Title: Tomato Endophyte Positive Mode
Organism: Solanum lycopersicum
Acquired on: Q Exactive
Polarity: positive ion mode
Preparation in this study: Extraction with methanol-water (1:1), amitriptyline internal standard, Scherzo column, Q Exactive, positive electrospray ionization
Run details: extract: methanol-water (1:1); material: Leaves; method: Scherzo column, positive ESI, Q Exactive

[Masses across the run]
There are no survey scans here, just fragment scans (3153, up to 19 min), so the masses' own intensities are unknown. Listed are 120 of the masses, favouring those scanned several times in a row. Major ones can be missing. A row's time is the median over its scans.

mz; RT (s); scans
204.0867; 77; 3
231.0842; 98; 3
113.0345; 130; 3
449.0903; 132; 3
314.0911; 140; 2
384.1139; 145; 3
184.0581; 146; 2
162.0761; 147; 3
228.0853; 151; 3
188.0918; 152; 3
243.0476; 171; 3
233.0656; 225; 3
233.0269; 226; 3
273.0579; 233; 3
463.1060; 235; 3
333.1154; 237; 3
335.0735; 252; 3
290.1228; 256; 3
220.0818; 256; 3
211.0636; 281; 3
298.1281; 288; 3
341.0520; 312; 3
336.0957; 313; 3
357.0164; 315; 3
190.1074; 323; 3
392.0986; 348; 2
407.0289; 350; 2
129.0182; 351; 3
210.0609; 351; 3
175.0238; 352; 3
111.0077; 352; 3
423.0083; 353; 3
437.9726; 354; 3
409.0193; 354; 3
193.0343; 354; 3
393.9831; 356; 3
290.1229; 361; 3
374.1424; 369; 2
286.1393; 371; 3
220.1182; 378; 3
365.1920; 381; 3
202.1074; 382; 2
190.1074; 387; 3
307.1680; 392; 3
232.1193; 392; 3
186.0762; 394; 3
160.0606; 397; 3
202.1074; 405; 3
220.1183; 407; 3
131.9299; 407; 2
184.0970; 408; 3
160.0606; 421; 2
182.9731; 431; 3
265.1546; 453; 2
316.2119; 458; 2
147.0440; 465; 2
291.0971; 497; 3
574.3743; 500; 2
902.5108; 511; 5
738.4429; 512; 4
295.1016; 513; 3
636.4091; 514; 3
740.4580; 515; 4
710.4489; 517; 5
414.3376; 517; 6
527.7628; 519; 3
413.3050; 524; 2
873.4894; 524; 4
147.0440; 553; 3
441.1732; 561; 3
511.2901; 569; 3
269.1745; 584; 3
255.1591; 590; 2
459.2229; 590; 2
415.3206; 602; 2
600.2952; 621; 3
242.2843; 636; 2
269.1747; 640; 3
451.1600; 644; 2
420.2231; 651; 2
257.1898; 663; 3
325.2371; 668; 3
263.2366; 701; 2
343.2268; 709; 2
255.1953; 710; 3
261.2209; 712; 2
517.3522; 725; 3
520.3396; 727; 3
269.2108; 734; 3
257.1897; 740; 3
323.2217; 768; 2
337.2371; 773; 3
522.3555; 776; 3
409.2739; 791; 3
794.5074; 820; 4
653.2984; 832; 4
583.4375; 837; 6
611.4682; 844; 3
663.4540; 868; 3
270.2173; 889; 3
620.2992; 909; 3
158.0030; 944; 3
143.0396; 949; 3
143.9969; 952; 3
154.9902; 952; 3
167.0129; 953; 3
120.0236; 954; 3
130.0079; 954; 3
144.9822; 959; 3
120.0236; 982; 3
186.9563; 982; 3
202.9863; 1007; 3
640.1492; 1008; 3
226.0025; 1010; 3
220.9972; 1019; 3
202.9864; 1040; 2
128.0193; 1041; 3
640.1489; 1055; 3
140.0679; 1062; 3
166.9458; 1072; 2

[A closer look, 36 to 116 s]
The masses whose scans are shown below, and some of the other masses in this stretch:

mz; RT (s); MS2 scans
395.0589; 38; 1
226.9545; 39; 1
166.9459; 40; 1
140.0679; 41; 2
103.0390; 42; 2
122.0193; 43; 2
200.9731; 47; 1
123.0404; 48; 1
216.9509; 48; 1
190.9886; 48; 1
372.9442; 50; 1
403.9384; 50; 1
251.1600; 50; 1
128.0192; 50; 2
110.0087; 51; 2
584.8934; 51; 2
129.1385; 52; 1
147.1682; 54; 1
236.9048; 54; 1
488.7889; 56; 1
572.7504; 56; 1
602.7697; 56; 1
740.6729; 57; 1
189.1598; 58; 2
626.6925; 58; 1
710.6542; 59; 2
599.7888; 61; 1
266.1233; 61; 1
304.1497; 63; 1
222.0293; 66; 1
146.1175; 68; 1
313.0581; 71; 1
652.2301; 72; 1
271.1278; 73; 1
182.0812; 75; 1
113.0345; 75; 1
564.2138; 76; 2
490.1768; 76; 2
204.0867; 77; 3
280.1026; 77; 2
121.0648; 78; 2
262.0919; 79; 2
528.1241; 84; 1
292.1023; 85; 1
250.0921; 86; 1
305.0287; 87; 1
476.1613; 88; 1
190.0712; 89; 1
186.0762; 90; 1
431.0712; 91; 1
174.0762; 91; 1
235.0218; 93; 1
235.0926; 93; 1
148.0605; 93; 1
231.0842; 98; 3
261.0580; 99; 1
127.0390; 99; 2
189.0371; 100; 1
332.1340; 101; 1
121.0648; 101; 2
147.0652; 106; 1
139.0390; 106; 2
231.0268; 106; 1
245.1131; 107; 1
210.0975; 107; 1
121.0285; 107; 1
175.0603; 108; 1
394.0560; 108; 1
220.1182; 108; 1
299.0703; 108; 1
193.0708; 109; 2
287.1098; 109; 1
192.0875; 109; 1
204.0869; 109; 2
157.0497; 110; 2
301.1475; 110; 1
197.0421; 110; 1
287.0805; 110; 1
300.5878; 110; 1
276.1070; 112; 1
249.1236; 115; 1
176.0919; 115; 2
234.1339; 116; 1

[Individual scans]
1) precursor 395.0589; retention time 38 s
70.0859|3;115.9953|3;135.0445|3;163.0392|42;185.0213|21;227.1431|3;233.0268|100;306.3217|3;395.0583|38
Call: [M+Na]+ of C15H16O11; a weak lead is 2-O-caffeoylglucaric acid, O=C(C=Cc1ccc(O)c(O)c1)OC(C(=O)O)C(O)C(O)C(O)C(=O)O or something close to it. Estimated probability 0.53. Class: Organooxygen compounds.
Chance of each structure for C15H16O11 [M+Na]+: 36% 2-O-caffeoylglucaric acid, O=C(C=Cc1ccc(O)c(O)c1)OC(C(=O)O)C(O)C(O)C(O)C(=O)O | 4% O=C(C=Cc1ccc(O)c(O)c1)OC(=O)C(O)C(O)C(O)C(O)C(=O)O | 60% something else
Assigned peaks: 163.0392 C9H7O3+ | 185.0213 C9H6NaO3+ | 233.0268 C6H10NaO8+ | 395.0583 precursor

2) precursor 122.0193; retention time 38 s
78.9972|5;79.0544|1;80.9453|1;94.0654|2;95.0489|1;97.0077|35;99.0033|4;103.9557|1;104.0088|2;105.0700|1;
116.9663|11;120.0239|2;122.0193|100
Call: Likely magnesium adduct ion: MgC3H7O2Na+. This scan alone may not settle the call. Estimated probability 0.71.

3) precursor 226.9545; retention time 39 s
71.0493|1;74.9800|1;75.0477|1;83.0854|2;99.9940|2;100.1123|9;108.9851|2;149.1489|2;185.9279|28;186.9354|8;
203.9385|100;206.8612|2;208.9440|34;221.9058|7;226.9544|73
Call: Likely salt cluster ion. Estimated probability 0.80.

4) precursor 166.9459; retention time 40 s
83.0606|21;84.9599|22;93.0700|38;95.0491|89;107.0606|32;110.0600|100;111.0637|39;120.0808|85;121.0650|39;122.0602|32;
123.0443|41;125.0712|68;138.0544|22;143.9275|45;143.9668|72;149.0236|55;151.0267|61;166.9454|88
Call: No confident formula. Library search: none.

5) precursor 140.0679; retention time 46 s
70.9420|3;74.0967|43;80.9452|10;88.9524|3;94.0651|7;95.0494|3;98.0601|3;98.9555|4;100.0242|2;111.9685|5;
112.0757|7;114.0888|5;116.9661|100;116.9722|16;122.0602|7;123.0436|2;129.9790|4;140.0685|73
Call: Likely inorganic or metal-containing ion. This scan alone may not settle the call. Estimated probability 0.77.

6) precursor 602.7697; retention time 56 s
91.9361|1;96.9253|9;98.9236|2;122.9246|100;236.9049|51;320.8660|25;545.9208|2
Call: Likely inorganic or metal-containing ion. Estimated probability 0.80.

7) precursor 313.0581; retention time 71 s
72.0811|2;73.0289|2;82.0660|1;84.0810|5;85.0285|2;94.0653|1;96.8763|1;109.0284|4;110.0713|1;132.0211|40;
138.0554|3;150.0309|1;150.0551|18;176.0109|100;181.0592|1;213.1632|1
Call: Fragments with one fitting formula: 84.0810 C5H10N+. Tentative formulas, best first: C12H14N2O6P+ 0.24; C13H14ClN2O5+ 0.13. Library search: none.

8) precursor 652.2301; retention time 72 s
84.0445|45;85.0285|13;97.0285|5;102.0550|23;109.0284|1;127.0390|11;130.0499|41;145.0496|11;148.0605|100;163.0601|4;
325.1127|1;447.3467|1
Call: Fragments with one fitting formula: 130.0499 C5H8NO3+, 127.0390 C6H7O3+, 102.0550 C4H8NO2+, 85.0285 C4H5O2+, 84.0445 C4H6NO+. Commonly read as 84.0445 (glutamate or glutamine fragment), though other structures fit. No confident formula. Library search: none.

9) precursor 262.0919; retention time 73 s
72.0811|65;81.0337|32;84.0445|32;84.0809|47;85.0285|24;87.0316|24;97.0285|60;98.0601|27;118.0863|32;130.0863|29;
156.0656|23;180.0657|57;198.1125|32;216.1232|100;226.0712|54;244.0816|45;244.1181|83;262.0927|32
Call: The ion is C10H16NO7+. Estimated probability 0.94.
Assigned peaks: 72.0811 C4H10N+ | 81.0337 C5H5O+ | 84.0445 C4H6NO+ | 84.0809 C5H10N+ | 85.0285 C4H5O2+ | 97.0285 C5H5O2+ | 98.0601 C5H8NO+ | 118.0863 C5H12NO2+ | 130.0863 C6H12NO2+ | 156.0656 C7H10NO3+ | 180.0657 C9H10NO3+ | 226.0712 C10H12NO5+ loss of 2 H2O | 244.0816 C10H14NO6+ loss of H2O | 262.0927 precursor

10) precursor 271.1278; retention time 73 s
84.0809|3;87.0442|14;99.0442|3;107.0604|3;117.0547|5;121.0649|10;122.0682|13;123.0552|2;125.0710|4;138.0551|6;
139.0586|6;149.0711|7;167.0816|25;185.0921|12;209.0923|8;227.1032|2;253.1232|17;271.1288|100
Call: Neutral losses: C6H10O4 to 125.0710. Fragments with one fitting formula: 167.0816 C8H11N2O2+, 138.0551 C7H8NO2+, 125.0710 C6H9N2O+, 123.0552 C6H7N2O+, 121.0649 C8H9O+, 117.0547 C5H9O3+, 107.0604 C6H7N2+, 99.0442 C5H7O2+, 87.0442 C4H7O2+, 84.0809 C5H10N+. No confident formula. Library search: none.

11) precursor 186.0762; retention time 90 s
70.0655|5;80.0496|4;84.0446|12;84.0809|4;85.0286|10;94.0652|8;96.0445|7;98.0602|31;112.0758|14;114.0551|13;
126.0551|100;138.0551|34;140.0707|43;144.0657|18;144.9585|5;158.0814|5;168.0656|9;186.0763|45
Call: The ion is C8H12NO4+. This scan alone may not settle the call. Estimated probability 0.98.
Assigned peaks: 70.0655 C4H8N+ | 80.0496 C5H6N+ | 84.0446 C4H6NO+ | 84.0809 C5H10N+ | 85.0286 C4H5O2+ | 94.0652 C6H8N+ loss of C2H4O4 | 96.0445 C5H6NO+ loss of C3H6O3 | 98.0602 C5H8NO+ loss of C3H4O3 | 112.0758 C6H10NO+ loss of C2H2O3 | 114.0551 C5H8NO2+ loss of C3H4O2 | 126.0551 C6H8NO2+ loss of C2H4O2 | 138.0551 C7H8NO2+ loss of CH4O2 | 140.0707 C7H10NO2+ loss of CH2O2 | 144.0657 C6H10NO3+ loss of C2H2O | 158.0814 C7H12NO3+ loss of CO | 168.0656 C8H10NO3+ loss of H2O | 186.0763 precursor

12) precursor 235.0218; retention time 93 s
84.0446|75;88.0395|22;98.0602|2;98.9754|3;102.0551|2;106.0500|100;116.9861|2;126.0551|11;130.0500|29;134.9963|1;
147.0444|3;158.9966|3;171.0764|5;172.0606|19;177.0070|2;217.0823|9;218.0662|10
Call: Fragments with one fitting formula: 130.0500 C5H8NO3+, 106.0500 C3H8NO3+, 88.0395 C3H6NO2+, 84.0446 C4H6NO+. Commonly read as 84.0446 (glutamate or glutamine fragment), though other structures fit. No confident formula. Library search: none.

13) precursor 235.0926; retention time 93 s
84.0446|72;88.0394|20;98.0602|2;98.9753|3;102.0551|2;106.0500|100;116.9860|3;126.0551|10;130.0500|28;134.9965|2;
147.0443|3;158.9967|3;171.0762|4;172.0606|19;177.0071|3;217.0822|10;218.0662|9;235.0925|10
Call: Likely NC(CCC(=O)NC(CO)C(=O)O)C(=O)O (C8H14N2O6, [M+H]+). Estimated probability 0.75. Class: Carboxylic acids and derivatives.
Chance of each structure for C8H14N2O6 [M+H]+: 75% NC(CCC(=O)NC(CO)C(=O)O)C(=O)O | 25% something else
Assigned peaks: 84.0446 C4H6NO+ | 88.0394 C3H6NO2+ | 106.0500 C3H8NO3+ | 126.0551 C6H8NO2+ | 130.0500 C5H8NO3+ (piece *C(=O)CCC(N)C(=O)O) | 171.0762 C7H11N2O3+ loss of CH2O2 + H2O | 172.0606 C7H10NO4+ loss of CH5NO2 | 217.0822 C8H13N2O5+ loss of H2O | 218.0662 C8H12NO6+ loss of NH3 | 235.0925 precursor

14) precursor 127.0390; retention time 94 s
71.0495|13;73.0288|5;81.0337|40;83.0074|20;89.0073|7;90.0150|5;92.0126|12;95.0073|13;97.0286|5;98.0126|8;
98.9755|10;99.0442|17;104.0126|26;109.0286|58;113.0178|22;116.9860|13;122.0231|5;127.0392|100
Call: The ion is C6H7O3+.

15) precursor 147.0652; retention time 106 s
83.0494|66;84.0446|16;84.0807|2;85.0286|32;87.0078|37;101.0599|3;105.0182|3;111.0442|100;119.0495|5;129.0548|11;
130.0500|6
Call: The ion is C6H11O4+. May be an in-source fragment. Estimated probability 1.00.
Assigned peaks: 83.0494 C5H7O+ loss of CH2O2 + H2O | 85.0286 C4H5O2+ loss of C2H6O2 | 87.0078 C3H3O3+ loss of C3H8O | 111.0442 C6H7O2+ loss of 2 H2O | 129.0548 C6H9O3+ loss of H2O

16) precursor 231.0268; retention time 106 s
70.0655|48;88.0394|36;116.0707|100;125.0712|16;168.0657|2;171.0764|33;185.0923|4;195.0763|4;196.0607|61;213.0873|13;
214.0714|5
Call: Fragments with one fitting formula: 88.0394 C3H6NO2+, 70.0655 C4H8N+. Commonly read as 70.0655 (proline immonium), though other structures fit. No confident formula. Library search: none.

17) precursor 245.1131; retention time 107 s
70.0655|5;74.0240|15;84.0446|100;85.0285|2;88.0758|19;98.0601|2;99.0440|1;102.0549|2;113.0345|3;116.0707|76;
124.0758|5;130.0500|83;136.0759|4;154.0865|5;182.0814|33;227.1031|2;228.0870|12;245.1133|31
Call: C10H17N2O5+; most likely C10H16N2O5 as [M+H]+. No structure assigned. Estimated probability 0.72. Class: Carboxylic acids and derivatives.
Assigned peaks: 70.0655 C4H8N+ | 74.0240 C2H4NO2+ | 84.0446 C4H6NO+ | 88.0758 C4H10NO+ | 116.0707 C5H10NO2+ | 124.0758 C7H10NO+ | 130.0500 C5H8NO3+ | 154.0865 C8H12NO2+ loss of C2H5NO3 | 182.0814 C9H12NO3+ loss of CH5NO2 | 228.0870 C10H14NO5+ loss of NH3 | 245.1133 precursor

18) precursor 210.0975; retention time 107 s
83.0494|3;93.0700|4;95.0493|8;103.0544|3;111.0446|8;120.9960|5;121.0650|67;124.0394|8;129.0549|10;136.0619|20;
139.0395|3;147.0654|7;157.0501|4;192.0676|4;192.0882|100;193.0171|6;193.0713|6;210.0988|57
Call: Ion formula probably C7H16NO6+. This ion alone may not settle the call.

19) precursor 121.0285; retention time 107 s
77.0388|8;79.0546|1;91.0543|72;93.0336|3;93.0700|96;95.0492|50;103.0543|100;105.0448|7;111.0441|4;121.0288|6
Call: The ion is C7H5O2+. Much of the strong signal is not assigned to this ion.

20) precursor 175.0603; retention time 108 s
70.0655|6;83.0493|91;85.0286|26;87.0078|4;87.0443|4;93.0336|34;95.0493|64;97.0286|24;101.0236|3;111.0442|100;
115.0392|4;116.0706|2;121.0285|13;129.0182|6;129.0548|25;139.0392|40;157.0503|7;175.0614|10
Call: C7H11O5+; most likely C7H10O5 as [M+H]+. No structure assigned. Estimated probability 0.97.
Assigned peaks: 83.0493 C5H7O+ loss of C2H4O4 | 85.0286 C4H5O2+ loss of C3H6O3 | 87.0078 C3H3O3+ loss of C4H8O2 | 93.0336 C6H5O+ | 95.0493 C6H7O+ loss of CH4O4 | 97.0286 C5H5O2+ loss of C2H6O3 | 111.0442 C6H7O2+ loss of CH2O2 + H2O | 121.0285 C7H5O2+ loss of 3 H2O | 129.0182 C5H5O4+ loss of C2H6O | 129.0548 C6H9O3+ loss of CH2O2 | 139.0392 C7H7O3+ loss of 2 H2O | 157.0503 C7H9O4+ loss of H2O | 175.0614 precursor

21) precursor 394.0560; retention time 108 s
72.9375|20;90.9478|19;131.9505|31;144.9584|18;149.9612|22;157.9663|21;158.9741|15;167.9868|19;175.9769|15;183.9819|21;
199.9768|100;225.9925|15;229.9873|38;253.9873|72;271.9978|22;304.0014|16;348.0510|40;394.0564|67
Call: Likely inorganic or metal-containing ion. Estimated probability 0.80.

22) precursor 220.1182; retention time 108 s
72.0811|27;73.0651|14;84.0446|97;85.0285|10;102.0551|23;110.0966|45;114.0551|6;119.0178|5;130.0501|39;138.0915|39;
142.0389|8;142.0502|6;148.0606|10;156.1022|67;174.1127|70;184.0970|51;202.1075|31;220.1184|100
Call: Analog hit: a known compound | CC(CO)NC(CCC(=O)O)C(=O)O | [M+H]+ | delta +14.0157 | +CH2. Likely C9H17NO5, observed as [M+H]+. Likely change: one more CH2 (methylated form or homolog). Treat the relationship as a lead only.
Assigned peaks: 72.0811 C4H10N+ | 84.0446 C4H6NO+ | 102.0551 C4H8NO2+ | 110.0966 C7H12N+ | 114.0551 C5H8NO2+ | 130.0501 C5H8NO3+ loss of C4H10O2 | 138.0915 C8H12NO+ | 148.0606 C5H10NO4+ loss of C4H8O | 156.1022 C8H14NO2+ loss of CH2O2 + H2O | 174.1127 C8H16NO3+ loss of CH2O2 | 184.0970 C9H14NO3+ loss of 2 H2O | 202.1075 C9H16NO4+ loss of H2O | 220.1184 precursor

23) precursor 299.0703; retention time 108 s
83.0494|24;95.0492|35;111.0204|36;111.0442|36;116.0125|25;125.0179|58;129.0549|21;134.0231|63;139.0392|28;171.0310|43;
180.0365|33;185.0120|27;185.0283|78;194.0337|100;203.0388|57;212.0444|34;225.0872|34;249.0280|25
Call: Fragments with one fitting formula: 139.0392 C7H7O3+, 129.0549 C6H9O3+, 111.0442 C6H7O2+, 95.0492 C6H7O+, 83.0494 C5H7O+. No confident formula. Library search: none.

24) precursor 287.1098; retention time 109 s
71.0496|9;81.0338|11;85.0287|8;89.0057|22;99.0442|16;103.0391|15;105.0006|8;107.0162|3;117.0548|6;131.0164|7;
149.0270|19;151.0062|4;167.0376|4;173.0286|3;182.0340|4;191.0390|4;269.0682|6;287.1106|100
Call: Fragments with one fitting formula: 117.0548 C5H9O3+, 103.0391 C4H7O3+, 99.0442 C5H7O2+, 85.0287 C4H5O2+, 81.0338 C5H5O+, 71.0496 C4H7O+. No confident formula. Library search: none.

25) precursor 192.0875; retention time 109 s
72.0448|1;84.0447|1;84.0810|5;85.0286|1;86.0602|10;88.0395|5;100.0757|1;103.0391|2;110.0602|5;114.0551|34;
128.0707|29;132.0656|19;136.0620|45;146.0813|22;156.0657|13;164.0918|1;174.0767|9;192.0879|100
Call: C7H14NO5+; most likely C7H13NO5 as [M+H]+. No structure assigned. Estimated probability 0.97. Class: Carboxylic acids and derivatives.
Chance of each structure for C7H13NO5 [M+H]+: 8% CC(NC(C(=O)O)C(C)O)C(=O)O | 4% 2-(2-carboxyethylamino)-3-hydroxybutanoic acid, CC(O)C(NCCC(=O)O)C(=O)O | 4% CC(CC(=O)O)NC(CO)C(=O)O | 4% 2-(2-hydroxypropylamino)butanedioic acid, CC(O)CNC(CC(=O)O)C(=O)O | 80% something else
Assigned peaks: 84.0810 C5H10N+ | 86.0602 C4H8NO+ | 88.0395 C3H6NO2+ | 110.0602 C6H8NO+ | 114.0551 C5H8NO2+ loss of C2H6O3 | 128.0707 C6H10NO2+ loss of CH2O2 + H2O | 132.0656 C5H10NO3+ loss of C2H4O2 | 146.0813 C6H12NO3+ loss of CH2O2 | 156.0657 C7H10NO3+ loss of 2 H2O | 174.0767 C7H12NO4+ loss of H2O | 192.0879 precursor

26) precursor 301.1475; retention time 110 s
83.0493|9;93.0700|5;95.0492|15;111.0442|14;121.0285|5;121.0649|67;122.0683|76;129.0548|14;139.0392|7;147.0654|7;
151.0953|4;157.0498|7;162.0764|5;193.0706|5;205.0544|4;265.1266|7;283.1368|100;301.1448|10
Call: Neutral losses: H2O to 283.1368. Fragments with one fitting formula: 157.0498 C7H9O4+, 147.0654 C6H11O4+, 139.0392 C7H7O3+, 129.0548 C6H9O3+, 121.0649 C8H9O+, 111.0442 C6H7O2+, 95.0492 C6H7O+, 83.0493 C5H7O+. No confident formula. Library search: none.

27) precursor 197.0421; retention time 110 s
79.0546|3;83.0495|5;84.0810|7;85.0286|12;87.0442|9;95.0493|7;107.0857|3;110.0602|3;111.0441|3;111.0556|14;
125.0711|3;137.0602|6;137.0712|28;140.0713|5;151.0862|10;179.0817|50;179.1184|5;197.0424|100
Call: Comes out with scan 20, and the two masses fit one molecule, C7H10O5, as [M+H]+ there and [M+Na]+ here. Going by this scan only: Fragments with one fitting formula: 111.0441 C6H7O2+, 95.0493 C6H7O+, 87.0442 C4H7O2+, 85.0286 C4H5O2+, 83.0495 C5H7O+. No confident formula. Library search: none.

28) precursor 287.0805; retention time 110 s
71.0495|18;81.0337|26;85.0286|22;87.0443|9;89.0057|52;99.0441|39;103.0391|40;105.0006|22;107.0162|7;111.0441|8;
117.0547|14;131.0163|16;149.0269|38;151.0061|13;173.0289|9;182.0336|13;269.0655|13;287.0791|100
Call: C9H19O8S+; most likely C9H18O8S as [M+H]+. No structure assigned. Estimated probability 0.90.
Chance of each structure for C9H18O8S [M+H]+: 13% O=C(O)C(O)CCS(=O)CC(O)C(O)C(O)CO (in silico) | 87% something else
Assigned peaks: 71.0495 C4H7O+ | 81.0337 C5H5O+ | 85.0286 C4H5O2+ | 87.0443 C4H7O2+ | 89.0057 C3H5OS+ | 99.0441 C5H7O2+ | 103.0391 C4H7O3+ | 105.0006 C3H5O2S+ | 107.0162 C3H7O2S+ | 111.0441 C6H7O2+ | 117.0547 C5H9O3+ | 131.0163 C5H7O2S+ | 149.0269 C5H9O3S+ | 151.0061 C4H7O4S+ | 287.0791 precursor

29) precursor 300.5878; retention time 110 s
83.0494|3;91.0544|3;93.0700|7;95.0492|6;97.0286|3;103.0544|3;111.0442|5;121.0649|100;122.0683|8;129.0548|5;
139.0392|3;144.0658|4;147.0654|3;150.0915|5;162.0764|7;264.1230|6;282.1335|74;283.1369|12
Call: Fragments with one fitting formula: 95.0492 C6H7O+, 93.0700 C7H9+. No confident formula. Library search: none.

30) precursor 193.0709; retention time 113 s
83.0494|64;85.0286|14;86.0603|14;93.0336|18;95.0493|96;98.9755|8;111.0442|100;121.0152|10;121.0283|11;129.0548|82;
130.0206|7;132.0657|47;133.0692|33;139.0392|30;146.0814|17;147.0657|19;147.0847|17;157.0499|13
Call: C7H13O6+; most likely C7H12O6 as [M+H]+. No structure assigned. Estimated probability 1.00.
Chance of each structure for C7H12O6 [M+H]+: 23% Quinic acid, O=C(O)C1(O)CC(O)C(O)C(O)C1 | 77% something else
Assigned peaks: 83.0494 C5H7O+ | 85.0286 C4H5O2+ | 93.0336 C6H5O+ | 95.0493 C6H7O+ | 111.0442 C6H7O2+ | 121.0283 C7H5O2+ | 129.0548 C6H9O3+ loss of CH2O2 + H2O | 139.0392 C7H7O3+ loss of 3 H2O | 147.0657 C6H11O4+ loss of CH2O2 | 157.0499 C7H9O4+ loss of 2 H2O

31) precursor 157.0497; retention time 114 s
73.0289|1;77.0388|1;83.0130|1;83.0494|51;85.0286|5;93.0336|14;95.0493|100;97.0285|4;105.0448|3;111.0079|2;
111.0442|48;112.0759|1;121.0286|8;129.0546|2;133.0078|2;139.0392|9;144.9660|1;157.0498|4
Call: Appears at about the same time as scan 20, and the two masses fit one molecule, C7H10O5, as [M+H]+ there and [M+H-H2O]+ here. That would make the ion C7H9O4+.
Assigned peaks: 83.0494 C5H7O+ loss of C2H2O3 | 85.0286 C4H5O2+ loss of C3H4O2 | 93.0336 C6H5O+ loss of CH2O2 + H2O | 95.0493 C6H7O+ loss of CH2O3 | 97.0285 C5H5O2+ loss of C2H4O2 | 111.0442 C6H7O2+ loss of CH2O2 | 121.0286 C7H5O2+ loss of 2 H2O | 139.0392 C7H7O3+ loss of H2O | 157.0498 precursor

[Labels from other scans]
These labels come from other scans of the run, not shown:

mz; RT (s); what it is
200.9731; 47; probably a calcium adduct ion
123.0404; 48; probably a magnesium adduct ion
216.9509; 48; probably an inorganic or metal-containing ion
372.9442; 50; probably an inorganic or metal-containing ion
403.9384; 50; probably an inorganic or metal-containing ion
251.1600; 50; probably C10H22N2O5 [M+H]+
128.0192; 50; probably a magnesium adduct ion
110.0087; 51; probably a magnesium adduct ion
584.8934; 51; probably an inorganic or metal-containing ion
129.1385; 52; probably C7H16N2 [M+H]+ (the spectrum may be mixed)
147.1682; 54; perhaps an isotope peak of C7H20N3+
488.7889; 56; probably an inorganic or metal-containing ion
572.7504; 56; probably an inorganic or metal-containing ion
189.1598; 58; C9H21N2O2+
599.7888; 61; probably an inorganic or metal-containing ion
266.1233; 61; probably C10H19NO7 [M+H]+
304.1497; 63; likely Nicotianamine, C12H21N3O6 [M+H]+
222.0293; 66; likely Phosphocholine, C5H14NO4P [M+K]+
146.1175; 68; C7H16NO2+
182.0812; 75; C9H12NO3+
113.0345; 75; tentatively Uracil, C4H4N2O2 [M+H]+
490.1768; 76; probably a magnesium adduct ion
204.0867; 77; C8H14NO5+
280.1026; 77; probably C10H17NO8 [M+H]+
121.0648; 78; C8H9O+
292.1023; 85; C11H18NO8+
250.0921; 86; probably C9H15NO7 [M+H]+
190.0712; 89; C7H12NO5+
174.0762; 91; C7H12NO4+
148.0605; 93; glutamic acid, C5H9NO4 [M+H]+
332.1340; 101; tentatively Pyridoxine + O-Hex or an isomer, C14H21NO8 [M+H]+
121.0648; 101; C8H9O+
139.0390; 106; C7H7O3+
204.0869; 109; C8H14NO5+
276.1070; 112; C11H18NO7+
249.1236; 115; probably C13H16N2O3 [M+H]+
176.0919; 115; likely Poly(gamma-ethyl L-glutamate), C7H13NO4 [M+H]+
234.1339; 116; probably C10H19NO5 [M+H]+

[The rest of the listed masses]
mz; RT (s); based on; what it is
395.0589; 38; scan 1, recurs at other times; tentatively 2-O-caffeoylglucaric acid or an isomer, C15H16O11 [M+Na]+ (perhaps background, or a peak's tail)
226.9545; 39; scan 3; probably a salt cluster ion
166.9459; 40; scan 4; unknown
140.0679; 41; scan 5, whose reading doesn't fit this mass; unknown
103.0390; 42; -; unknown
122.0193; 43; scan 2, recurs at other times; probably a magnesium adduct ion (perhaps background, or a peak's tail)
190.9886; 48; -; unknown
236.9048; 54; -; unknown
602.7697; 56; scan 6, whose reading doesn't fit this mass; unknown
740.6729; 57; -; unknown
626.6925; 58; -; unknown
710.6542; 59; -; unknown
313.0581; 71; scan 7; unknown
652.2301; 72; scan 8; unknown
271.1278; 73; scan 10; unknown
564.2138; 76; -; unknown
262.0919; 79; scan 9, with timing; probably [M+H-H2O]+ of the molecule that gives 280.1026 (C10H17NO8)
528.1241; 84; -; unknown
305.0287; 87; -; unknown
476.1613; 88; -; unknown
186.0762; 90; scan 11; probably C8H12NO4+
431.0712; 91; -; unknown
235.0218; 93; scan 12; unknown
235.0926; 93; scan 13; likely NC(CCC(=O)NC(CO)C(=O)O)C(=O)O, C8H14N2O6 [M+H]+
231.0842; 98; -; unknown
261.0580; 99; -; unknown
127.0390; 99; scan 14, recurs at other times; probably C6H7O3+ (perhaps background, or a peak's tail)
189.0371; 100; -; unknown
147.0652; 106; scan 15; C6H11O4+
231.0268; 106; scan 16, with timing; probably [M+K]+ of the molecule that gives 193.0708 (C7H12O6)
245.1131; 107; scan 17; probably C10H16N2O5 [M+H]+
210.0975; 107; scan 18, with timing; probably [M+NH4]+ of the molecule that gives 193.0708 (C7H12O6)
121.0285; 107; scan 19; probably C7H5O2+ (the spectrum may be mixed)
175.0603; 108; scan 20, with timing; probably [M+H-H2O]+ of the molecule that gives 193.0708 (C7H12O6)
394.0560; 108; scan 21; probably an inorganic or metal-containing ion
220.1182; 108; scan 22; probably C9H17NO5 [M+H]+
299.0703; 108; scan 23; unknown
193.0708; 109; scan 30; probably C7H12O6 [M+H]+
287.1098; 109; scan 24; unknown
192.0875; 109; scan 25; probably C7H13NO5 [M+H]+
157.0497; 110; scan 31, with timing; probably [M+H-2H2O]+ of the molecule that gives 193.0708 (C7H12O6)
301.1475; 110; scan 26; unknown
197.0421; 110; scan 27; unknown
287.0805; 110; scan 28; probably C9H18O8S [M+H]+
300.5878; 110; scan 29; unknown

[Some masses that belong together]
- At 77 s, 2 masses probably come from one molecule, C10H17NO8: 280.1026 [M+H]+ and 262.0919 [M+H-H2O]+.
- At 109 s, 5 masses probably come from one molecule, C7H12O6: 193.0708 [M+H]+, 210.0975 [M+NH4]+, 231.0268 [M+K]+, 175.0603 [M+H-H2O]+ and 157.0497 [M+H-2H2O]+.